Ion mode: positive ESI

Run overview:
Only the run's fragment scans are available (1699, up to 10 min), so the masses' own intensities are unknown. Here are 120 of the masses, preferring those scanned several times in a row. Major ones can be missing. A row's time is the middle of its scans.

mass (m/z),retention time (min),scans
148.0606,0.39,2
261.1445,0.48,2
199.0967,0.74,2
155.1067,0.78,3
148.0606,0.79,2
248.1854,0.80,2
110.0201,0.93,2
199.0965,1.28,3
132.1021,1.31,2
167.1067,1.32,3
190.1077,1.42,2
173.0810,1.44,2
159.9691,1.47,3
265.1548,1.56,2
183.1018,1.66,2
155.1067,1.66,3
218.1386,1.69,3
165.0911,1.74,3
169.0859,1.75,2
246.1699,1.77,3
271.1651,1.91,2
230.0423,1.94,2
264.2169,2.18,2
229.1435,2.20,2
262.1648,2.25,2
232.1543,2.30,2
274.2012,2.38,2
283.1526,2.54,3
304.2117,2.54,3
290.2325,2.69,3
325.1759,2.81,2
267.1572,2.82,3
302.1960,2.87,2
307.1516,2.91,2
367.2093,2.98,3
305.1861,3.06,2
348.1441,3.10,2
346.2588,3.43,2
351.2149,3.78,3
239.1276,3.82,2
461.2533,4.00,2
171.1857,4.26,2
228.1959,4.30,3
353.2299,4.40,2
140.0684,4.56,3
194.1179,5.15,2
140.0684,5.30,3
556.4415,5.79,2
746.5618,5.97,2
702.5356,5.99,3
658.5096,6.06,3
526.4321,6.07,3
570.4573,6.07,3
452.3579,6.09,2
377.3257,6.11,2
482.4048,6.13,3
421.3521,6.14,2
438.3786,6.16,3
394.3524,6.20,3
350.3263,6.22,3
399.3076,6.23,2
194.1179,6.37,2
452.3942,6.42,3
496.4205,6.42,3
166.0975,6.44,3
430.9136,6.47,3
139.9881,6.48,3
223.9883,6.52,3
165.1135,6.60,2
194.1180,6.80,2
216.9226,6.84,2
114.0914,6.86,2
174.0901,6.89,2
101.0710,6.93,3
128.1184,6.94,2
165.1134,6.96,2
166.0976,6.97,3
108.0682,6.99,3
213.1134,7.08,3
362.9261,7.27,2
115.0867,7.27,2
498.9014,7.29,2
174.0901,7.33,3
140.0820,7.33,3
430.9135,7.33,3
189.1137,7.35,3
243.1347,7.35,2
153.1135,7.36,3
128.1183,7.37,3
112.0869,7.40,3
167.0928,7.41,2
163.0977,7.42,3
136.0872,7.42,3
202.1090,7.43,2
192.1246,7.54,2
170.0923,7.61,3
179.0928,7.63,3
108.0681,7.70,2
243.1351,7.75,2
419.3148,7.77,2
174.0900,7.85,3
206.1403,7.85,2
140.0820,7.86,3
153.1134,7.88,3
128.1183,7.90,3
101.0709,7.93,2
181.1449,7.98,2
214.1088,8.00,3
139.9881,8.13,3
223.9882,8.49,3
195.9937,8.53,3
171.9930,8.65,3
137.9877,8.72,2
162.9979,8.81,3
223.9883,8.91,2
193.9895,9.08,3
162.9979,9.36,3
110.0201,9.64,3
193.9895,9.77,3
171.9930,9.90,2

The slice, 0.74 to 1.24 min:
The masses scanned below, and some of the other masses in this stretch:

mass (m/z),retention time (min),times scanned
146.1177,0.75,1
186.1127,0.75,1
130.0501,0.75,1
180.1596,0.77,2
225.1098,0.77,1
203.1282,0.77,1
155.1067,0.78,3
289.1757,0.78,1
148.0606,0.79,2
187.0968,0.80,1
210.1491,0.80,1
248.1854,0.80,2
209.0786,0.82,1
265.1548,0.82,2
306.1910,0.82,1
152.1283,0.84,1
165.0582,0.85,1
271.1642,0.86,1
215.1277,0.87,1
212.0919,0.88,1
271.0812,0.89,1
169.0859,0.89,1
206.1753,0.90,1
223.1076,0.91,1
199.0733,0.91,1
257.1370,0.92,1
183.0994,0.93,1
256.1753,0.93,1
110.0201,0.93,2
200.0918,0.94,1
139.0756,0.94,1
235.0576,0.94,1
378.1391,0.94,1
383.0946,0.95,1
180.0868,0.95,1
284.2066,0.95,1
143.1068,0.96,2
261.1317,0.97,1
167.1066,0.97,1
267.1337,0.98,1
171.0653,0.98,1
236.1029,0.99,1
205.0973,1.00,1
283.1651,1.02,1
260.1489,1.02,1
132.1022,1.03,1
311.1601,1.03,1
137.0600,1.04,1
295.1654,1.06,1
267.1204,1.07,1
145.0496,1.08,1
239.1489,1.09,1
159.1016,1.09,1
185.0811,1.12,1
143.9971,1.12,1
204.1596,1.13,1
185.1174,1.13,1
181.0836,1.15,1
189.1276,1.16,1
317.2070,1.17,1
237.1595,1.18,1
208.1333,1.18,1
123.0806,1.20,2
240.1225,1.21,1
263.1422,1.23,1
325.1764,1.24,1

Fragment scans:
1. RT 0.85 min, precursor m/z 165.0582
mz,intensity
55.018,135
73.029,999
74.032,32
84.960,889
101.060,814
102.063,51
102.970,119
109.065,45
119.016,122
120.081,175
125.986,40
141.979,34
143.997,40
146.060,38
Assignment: Losses from the precursor: C2H6O to 119.016. Low-mass fragments fit 101.060 C5H9O2+, 73.029 C3H5O2+. No confident formula. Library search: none.

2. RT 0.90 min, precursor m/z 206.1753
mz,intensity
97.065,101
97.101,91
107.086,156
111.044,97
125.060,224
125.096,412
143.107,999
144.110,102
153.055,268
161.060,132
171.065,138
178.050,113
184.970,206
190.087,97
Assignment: Likely formula C10H20O3 ([M+NH4]+, ion C10H24NO3+).
Peak assignments:
97.065 = C6H9O+
97.101 = C7H13+
107.086 = C8H11+
125.096 = C8H13O+
143.107 = C8H15O2+

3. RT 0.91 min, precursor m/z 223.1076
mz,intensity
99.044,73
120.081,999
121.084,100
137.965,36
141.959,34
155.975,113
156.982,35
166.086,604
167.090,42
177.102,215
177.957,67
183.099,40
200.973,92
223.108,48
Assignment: [M+H]+ of C11H14N2O3; probably Glycyl-phenylalanine, NCC(=O)NC(Cc1ccccc1)C(=O)O or a near isomer.
Peak assignments:
99.044 = C5H7O2+ (loss of C6H8N2O)
120.081 = C8H10N+ (loss of C3H5NO3)
166.086 = C9H12NO2+ (loss of C2H3NO)
177.102 = C10H13N2O+ (loss of CH2O2)
223.108 = precursor

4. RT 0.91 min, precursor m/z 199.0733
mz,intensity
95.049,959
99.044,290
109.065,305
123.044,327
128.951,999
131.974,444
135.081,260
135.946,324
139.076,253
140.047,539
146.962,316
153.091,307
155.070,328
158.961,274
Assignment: Likely calcium adduct ion: CaC5H16N2O2Na+. A better scan would help confirm this.

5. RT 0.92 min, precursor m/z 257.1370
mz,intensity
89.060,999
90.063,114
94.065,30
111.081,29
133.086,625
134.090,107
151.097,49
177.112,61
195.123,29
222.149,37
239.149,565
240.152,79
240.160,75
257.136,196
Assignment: Low-mass fragments fit 133.086 C6H13O3+, 89.060 C4H9O2+. Possible markers: 133.086 (polyethylene glycol unit), 89.060 (polyethylene glycol unit). No confident formula. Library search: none.

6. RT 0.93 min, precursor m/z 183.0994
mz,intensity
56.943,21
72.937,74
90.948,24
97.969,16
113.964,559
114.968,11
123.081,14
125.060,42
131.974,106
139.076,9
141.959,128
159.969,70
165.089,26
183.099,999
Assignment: Likely inorganic or metal-containing ion.

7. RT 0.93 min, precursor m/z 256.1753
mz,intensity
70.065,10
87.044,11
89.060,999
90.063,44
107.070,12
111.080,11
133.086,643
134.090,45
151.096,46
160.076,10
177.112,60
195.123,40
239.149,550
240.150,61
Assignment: pentaethylene glycol, OCCOCCOCCOCCOCCO; C10H22O6, [M+NH4]+. No standard was run.
Peak assignments:
89.060 = C4H9O2+
133.086 = C6H13O3+
151.096 = C6H15O4+ (loss of C4H11NO2)
177.112 = C8H17O4+
239.149 = C10H23O6+ (loss of NH3)
Structure candidates for C10H22O6 [M+NH4]+, most likely first:
pentaethylene glycol, OCCOCCOCCOCCOCCO (0.91)
something else (0.09)

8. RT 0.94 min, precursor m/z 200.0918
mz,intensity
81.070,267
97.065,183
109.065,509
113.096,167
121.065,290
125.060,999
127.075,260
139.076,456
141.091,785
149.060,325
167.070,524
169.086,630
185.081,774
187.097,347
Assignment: Ion formula C9H14NO4+; adduct and structure open. A better scan would help confirm this.
Peak assignments:
81.070 = C6H9+ (loss of C3H5NO4)
97.065 = C6H9O+ (loss of C3H5NO3)
109.065 = C7H9O+ (loss of C2H5NO3)
113.096 = C7H13O+ (loss of C2HNO3)
121.065 = C8H9O+ (loss of CH5NO3)
125.060 = C7H9O2+ (loss of C2H5NO2)
127.075 = C7H11O2+ (loss of C2H3NO2)
139.076 = C8H11O2+ (loss of CH3NO2)
141.091 = C8H13O2+ (loss of CHNO2)

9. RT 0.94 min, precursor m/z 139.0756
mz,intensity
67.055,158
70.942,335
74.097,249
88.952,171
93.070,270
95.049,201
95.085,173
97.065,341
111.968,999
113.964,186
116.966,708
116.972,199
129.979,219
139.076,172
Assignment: Best ion formula, uncertain: C8H11O2+. Another ion of the same compound would help confirm this. Much of the strong signal is not assigned to this ion.

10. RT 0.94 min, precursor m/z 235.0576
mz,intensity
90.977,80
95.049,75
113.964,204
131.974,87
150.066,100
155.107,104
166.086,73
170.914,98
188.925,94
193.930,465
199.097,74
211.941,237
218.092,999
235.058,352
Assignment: Likely inorganic or metal-containing ion. A better scan would help confirm this.

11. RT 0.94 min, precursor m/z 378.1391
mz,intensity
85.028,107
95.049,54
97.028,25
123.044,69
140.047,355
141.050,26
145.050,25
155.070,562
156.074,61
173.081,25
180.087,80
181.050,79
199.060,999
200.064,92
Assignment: [M+NH4]+ of C15H20O10: Glucosyringic acid, COc1cc(C(=O)O)cc(OC)c1OC1OC(CO)C(O)C(O)C1O, or an isomer much like it.
Peak assignments:
85.028 = C4H5O2+
95.049 = C6H7O+
123.044 = C7H7O2+
140.047 = C7H8O3+•
155.070 = C8H11O3+
180.087 = C6H14NO5+ (loss of C9H10O5)
181.050 = C9H9O4+ (loss of C6H15NO6)
199.060 = C9H11O5+ (loss of C6H13NO5)
Structure candidates for C15H20O10 [M+NH4]+, most likely first:
Glucosyringic acid, COc1cc(C(=O)O)cc(OC)c1OC1OC(CO)C(O)C(O)C1O (0.40)
Benzoic acid + 1O, 2MeO, O-Hex, COc1cc(C(=O)OC2OC(CO)C(O)C(O)C2O)cc(OC)c1O (0.12)
something else (0.48)

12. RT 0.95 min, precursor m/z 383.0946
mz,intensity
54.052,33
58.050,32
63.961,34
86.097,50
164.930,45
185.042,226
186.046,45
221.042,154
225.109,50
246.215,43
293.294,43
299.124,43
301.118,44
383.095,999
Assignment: Comes out with scan 11, and together they fit one molecule, C15H20O10, as [M+NH4]+ there and [M+Na]+ here. From this scan alone: Losses from the precursor: C6H10O5 to 221.042. Low-mass fragments fit 86.097 C5H12N+. Possible markers: 86.097 (leucine or isoleucine immonium). No confident formula. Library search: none.

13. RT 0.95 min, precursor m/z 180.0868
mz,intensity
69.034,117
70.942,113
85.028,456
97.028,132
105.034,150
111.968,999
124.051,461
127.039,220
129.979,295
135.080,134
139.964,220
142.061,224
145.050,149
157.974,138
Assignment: Ion formula C6H14NO5+; adduct and structure open. Much of the strong signal is not assigned to this ion.

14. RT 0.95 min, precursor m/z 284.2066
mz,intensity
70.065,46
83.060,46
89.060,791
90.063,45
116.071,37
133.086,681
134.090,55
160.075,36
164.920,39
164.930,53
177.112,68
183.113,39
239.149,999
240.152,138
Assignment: [M+NH4]+ of C12H26O6; best candidate, uncertain: 3,6,9,12,15-Pentaoxaheptadecan-1-ol, CCOCCOCCOCCOCCOCCO.
Peak assignments:
89.060 = C4H9O2+
133.086 = C6H13O3+
239.149 = C10H23O6+ (loss of C2H7N)
Structure candidates for C12H26O6 [M+NH4]+, most likely first:
3,6,9,12,15-Pentaoxaheptadecan-1-ol, CCOCCOCCOCCOCCOCCO (0.53)
something else (0.47)

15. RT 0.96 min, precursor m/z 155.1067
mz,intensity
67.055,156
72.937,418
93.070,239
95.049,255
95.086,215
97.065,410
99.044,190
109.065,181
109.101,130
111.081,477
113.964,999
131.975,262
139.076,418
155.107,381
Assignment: Likely formula C9H14O2 ([M+H]+, ion C9H15O2+).
Peak assignments:
67.055 = C5H7+ (loss of C4H8O2)
93.070 = C7H9+ (loss of C2H6O2)
95.049 = C6H7O+ (loss of C3H8O)
95.086 = C7H11+ (loss of C2H4O2)
97.065 = C6H9O+ (loss of C3H6O)
99.044 = C5H7O2+ (loss of C4H8)
109.065 = C7H9O+ (loss of C2H6O)
109.101 = C8H13+ (loss of CH2O2)
111.081 = C7H11O+ (loss of C2H4O)
139.076 = C8H11O2+ (loss of CH4)
155.107 = precursor

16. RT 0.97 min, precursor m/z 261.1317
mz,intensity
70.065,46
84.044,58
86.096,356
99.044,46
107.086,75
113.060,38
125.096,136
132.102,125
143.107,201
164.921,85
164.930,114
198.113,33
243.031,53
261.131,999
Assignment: Comes out with scan 7, and the two masses fit one molecule, C10H22O6, as [M+NH4]+ there and [M+Na]+ here. Without that clue: Low-mass fragments fit 143.107 C8H15O2+, 132.102 C6H14NO2+, 125.096 C8H13O+, 113.060 C6H9O2+, 107.086 C8H11+, 99.044 C5H7O2+, 86.096 C5H12N+, 84.044 C4H6NO+, 70.065 C4H8N+. Possible markers: 86.096 (leucine or isoleucine immonium), 84.044 (glutamate or glutamine fragment). No confident formula. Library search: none.

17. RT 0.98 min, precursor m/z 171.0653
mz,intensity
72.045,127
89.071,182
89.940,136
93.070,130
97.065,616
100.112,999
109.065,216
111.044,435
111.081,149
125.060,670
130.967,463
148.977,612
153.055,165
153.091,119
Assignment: Likely formula C8H10O4 ([M+H]+, ion C8H11O4+). Much of the strong signal is not assigned to this ion.

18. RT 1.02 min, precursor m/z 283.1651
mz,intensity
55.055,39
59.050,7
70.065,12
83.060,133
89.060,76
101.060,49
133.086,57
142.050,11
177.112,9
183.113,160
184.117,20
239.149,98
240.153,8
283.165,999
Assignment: Best ion formula, uncertain: C14H23N2O4+. Another ion of the same compound would help confirm this.
Peak assignments:
55.055 = C4H7+
59.050 = C3H7O+
70.065 = C4H8N+
83.060 = C4H7N2+
101.060 = C5H9O2+ (loss of C9H14N2O2)
142.050 = C6H8NO3+ (loss of C8H15NO)
183.113 = C9H15N2O2+ (loss of C5H8O2)
283.165 = precursor

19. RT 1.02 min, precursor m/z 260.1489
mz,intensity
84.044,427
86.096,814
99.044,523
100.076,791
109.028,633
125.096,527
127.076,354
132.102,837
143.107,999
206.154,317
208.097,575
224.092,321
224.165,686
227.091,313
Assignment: Best ion formula, uncertain: C12H22NO5+.
Peak assignments:
84.044 = C4H6NO+ (loss of C8H16O4)
86.096 = C5H12N+ (loss of C7H10O5)
99.044 = C5H7O2+ (loss of C7H15NO3)
100.076 = C5H10NO+ (loss of C7H12O4)
109.028 = C6H5O2+
125.096 = C8H13O+ (loss of C4H9NO4)
127.076 = C7H11O2+ (loss of C5H11NO3)
132.102 = C6H14NO2+ (loss of C6H8O3)
143.107 = C8H15O2+ (loss of C4H7NO3)
208.097 = C11H14NO3+

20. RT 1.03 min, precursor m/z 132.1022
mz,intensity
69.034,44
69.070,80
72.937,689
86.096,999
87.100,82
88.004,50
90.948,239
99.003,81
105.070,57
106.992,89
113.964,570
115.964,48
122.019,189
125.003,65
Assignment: Likely formula C6H13NO2 ([M+H]+, ion C6H14NO2+). Much of the strong signal is not assigned to this ion.

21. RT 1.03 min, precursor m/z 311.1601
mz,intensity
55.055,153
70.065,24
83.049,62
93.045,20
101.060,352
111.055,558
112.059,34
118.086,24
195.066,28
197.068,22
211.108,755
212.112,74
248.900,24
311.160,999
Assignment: Best ion formula, uncertain: C15H23N2O5+. A better scan would help confirm this.
Peak assignments:
55.055 = C4H7+
83.049 = C5H7O+
101.060 = C5H9O2+
111.055 = C5H7N2O+
211.108 = C10H15N2O3+ (loss of C5H8O2)
311.160 = precursor

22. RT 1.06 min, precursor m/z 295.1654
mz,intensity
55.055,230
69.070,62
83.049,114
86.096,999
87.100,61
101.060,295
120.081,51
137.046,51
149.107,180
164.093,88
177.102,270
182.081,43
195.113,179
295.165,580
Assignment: Likely formula C15H22N2O4 ([M+H]+, ion C15H23N2O4+). A better scan would help confirm this.
Peak assignments:
55.055 = C4H7+
69.070 = C5H9+
83.049 = C5H7O+
86.096 = C5H12N+
101.060 = C5H9O2+ (loss of C10H14N2O2)
120.081 = C8H10N+ (loss of C7H13NO4)
149.107 = C9H13N2+ (loss of C6H10O4)
177.102 = C10H13N2O+ (loss of C5H10O3)
182.081 = C9H12NO3+ (loss of C6H11NO)
195.113 = C10H15N2O2+ (loss of C5H8O2)
295.165 = precursor
Structure candidates for C15H22N2O4 [M+H]+, most likely first:
H-Leu-Tyr-OH, CC(C)CC(N)C(=O)NC(Cc1ccc(O)cc1)C(=O)O (0.15)
Ile-Tyr, CCC(C)C(N)C(=O)NC(Cc1ccc(O)cc1)C(=O)O (0.09)
something else (0.76)

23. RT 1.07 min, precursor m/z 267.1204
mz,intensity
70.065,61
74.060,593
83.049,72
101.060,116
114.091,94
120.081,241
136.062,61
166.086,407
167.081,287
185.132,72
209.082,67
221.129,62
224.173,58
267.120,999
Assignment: Low-mass fragments fit 136.062 C5H6N5+, 120.081 C8H10N+, 114.091 C6H12NO+, 101.060 C5H9O2+, 83.049 C5H7O+, 74.060 C3H8NO+, 70.065 C4H8N+. Possible markers: 120.081 (phenylalanine immonium). Ranked ion formulas (unconfirmed): C10H15N6O3+, score 0.23. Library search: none.

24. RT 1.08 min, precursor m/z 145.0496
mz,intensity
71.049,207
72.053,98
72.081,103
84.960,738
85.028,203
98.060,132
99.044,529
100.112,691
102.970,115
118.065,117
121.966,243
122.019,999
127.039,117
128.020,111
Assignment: Ion formula C6H9O4+; adduct and structure open. Much of the strong signal is not assigned to this ion.

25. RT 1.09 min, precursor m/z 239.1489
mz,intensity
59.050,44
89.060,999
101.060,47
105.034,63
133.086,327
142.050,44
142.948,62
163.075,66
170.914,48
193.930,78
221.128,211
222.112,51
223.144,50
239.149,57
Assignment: Tentatively pentaethylene glycol, OCCOCCOCCOCCOCCO or a related isomer (C10H22O6, [M+H]+).
Peak assignments:
59.050 = C3H7O+ (loss of C7H16O5)
89.060 = C4H9O2+ (loss of C6H14O4)
101.060 = C5H9O2+
105.034 = C7H5O+
133.086 = C6H13O3+ (loss of C4H10O3)
239.149 = precursor
Structure candidates for C10H22O6 [M+H]+, most likely first:
pentaethylene glycol, OCCOCCOCCOCCOCCO (0.43)
something else (0.57)

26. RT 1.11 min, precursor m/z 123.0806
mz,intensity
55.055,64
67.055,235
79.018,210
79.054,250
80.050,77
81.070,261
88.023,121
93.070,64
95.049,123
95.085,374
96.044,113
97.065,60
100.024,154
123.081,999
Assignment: Likely formula C8H10O ([M+H]+, ion C8H11O+).
Peak assignments:
55.055 = C4H7+ (loss of C4H4O)
67.055 = C5H7+ (loss of C3H4O)
79.018 = C5H3O+ (loss of C3H8)
79.054 = C6H7+ (loss of C2H4O)
81.070 = C6H9+ (loss of C2H2O)
93.070 = C7H9+ (loss of CH2O)
95.049 = C6H7O+ (loss of C2H4)
95.085 = C7H11+ (loss of CO)
97.065 = C6H9O+ (loss of C2H2)
123.081 = precursor

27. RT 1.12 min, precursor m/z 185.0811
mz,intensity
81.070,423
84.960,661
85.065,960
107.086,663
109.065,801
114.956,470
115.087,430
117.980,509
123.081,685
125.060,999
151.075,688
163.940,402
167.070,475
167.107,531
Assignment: Losses from the precursor: H2O to 167.070, C2H4O2 to 125.060. Low-mass fragments fit 125.060 C7H9O2+, 123.081 C8H11O+, 115.087 C5H11N2O+, 109.065 C7H9O+, 107.086 C8H11+, 85.065 C5H9O+, 81.070 C6H9+. No confident formula. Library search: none.

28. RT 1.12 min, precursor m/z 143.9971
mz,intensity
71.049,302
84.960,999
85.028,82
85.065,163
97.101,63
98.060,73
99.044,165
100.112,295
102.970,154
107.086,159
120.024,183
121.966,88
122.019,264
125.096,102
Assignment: No confident formula. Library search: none.

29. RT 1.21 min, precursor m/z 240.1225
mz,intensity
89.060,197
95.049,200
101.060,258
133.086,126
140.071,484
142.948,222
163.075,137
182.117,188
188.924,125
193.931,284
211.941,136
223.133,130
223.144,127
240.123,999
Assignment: Ion formula C12H18NO4+; adduct and structure open. A better scan would help confirm this.
Peak assignments:
89.060 = C4H9O2+ (loss of C8H9NO2)
95.049 = C6H7O+ (loss of C6H11NO3)
101.060 = C5H9O2+ (loss of C7H9NO2)
133.086 = C6H13O3+ (loss of C6H5NO)
140.071 = C7H10NO2+ (loss of C5H8O2)
163.075 = C10H11O2+ (loss of C2H7NO2)
182.117 = C10H16NO2+ (loss of C2H2O2)
240.123 = precursor

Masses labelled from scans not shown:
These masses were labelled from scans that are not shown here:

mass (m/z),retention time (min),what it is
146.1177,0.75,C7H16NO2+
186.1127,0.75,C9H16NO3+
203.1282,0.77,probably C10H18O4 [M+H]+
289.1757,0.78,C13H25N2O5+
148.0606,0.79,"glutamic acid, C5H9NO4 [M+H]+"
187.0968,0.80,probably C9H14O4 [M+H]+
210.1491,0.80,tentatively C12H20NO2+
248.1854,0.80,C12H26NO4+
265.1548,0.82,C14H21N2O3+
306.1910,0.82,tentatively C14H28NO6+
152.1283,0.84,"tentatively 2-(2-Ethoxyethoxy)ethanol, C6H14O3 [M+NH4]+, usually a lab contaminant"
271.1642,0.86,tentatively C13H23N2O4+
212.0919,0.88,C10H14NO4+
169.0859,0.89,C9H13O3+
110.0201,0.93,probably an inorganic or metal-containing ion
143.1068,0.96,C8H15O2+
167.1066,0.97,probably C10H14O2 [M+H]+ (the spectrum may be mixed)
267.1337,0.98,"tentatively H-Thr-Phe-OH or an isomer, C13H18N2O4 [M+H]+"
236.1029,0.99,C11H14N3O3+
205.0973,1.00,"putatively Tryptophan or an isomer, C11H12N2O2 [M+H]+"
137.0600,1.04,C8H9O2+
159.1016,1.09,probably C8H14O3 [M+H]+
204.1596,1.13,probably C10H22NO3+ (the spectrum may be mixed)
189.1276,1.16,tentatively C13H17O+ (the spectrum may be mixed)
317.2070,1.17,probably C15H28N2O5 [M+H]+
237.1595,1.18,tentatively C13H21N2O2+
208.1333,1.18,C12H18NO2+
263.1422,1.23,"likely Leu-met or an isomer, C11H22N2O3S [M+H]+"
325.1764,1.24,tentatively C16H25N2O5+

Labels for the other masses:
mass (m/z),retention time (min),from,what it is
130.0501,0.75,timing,probably [M+H-H2O]+ of the molecule that gives 148.0606 (glutamic acid)
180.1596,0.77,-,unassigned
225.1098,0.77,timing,probably [M+Na]+ of the molecule that gives 203.1282 (C10H18O4)
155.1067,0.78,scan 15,probably C9H14O2 [M+H]+
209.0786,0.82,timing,probably [M+Na]+ of the molecule that gives 187.0968 (C9H14O4)
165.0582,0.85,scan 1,unassigned
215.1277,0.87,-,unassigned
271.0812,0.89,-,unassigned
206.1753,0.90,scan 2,probably C10H20O3 [M+NH4]+
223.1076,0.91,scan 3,"likely Glycyl-phenylalanine or an isomer, C11H14N2O3 [M+H]+"
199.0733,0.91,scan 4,probably a calcium adduct ion
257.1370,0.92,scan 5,unassigned
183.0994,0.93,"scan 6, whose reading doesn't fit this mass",unassigned
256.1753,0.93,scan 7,"pentaethylene glycol, C10H22O6 [M+NH4]+, usually a lab contaminant"
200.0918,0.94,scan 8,probably C9H14NO4+
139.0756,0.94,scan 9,tentatively C8H11O2+ (the spectrum may be mixed)
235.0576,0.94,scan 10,probably an inorganic or metal-containing ion
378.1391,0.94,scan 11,"Glucosyringic acid or an isomer, C15H20O10 [M+NH4]+"
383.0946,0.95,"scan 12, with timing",probably [M+Na]+ of the molecule that gives 378.1391 (Glucosyringic acid or an isomer)
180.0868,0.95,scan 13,probably C6H14NO5+ (the spectrum may be mixed)
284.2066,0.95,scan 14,"tentatively 3,6,9,12,15-Pentaoxaheptadecan-1-ol, C12H26O6 [M+NH4]+, usually a lab contaminant"
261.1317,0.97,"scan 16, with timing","probably [M+Na]+ of the molecule that gives 256.1753 (pentaethylene glycol), usually a lab contaminant"
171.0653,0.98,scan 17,probably C8H10O4 [M+H]+ (the spectrum may be mixed)
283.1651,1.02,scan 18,tentatively C14H23N2O4+
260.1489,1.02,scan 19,tentatively C12H22NO5+
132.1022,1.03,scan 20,probably C6H13NO2 [M+H]+ (the spectrum may be mixed)
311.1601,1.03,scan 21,tentatively C15H23N2O5+
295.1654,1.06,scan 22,probably C15H22N2O4 [M+H]+
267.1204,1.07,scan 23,unassigned
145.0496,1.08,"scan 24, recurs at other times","probably C6H9O4+ (the spectrum may be mixed) (perhaps background, or a peak's tail)"
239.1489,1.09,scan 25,"tentatively pentaethylene glycol or an isomer, C10H22O6 [M+H]+, usually a lab contaminant"
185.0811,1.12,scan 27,unassigned
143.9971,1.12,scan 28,unassigned
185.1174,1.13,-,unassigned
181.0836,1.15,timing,probably [M+Na]+ of the molecule that gives 159.1016 (C8H14O3)
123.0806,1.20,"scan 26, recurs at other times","probably C8H10O [M+H]+ (perhaps background, or a peak's tail)"
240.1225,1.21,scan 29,probably C12H18NO4+

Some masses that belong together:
- At 0.77 min, 2 masses probably come from one molecule, C10H18O4: 203.1282 [M+H]+ and 225.1098 [M+Na]+.
- At 0.79 min, 2 masses probably come from one molecule, glutamic acid (C5H9NO4): 148.0606 [M+H]+ and 130.0501 [M+H-H2O]+.
- At 0.80 min, 2 masses probably come from one molecule, C9H14O4: 187.0968 [M+H]+ and 209.0786 [M+Na]+.
- At 0.93 min, 2 masses probably come from one molecule, pentaethylene glycol (C10H22O6), usually a lab contaminant: 256.1753 [M+NH4]+ and 261.1317 [M+Na]+.
- At 0.94 min, 2 masses probably come from one molecule, Glucosyringic acid or an isomer (C15H20O10): 378.1391 [M+NH4]+ and 383.0946 [M+Na]+.
- At 1.09 min, 2 masses probably come from one molecule, C8H14O3: 159.1016 [M+H]+ and 181.0836 [M+Na]+.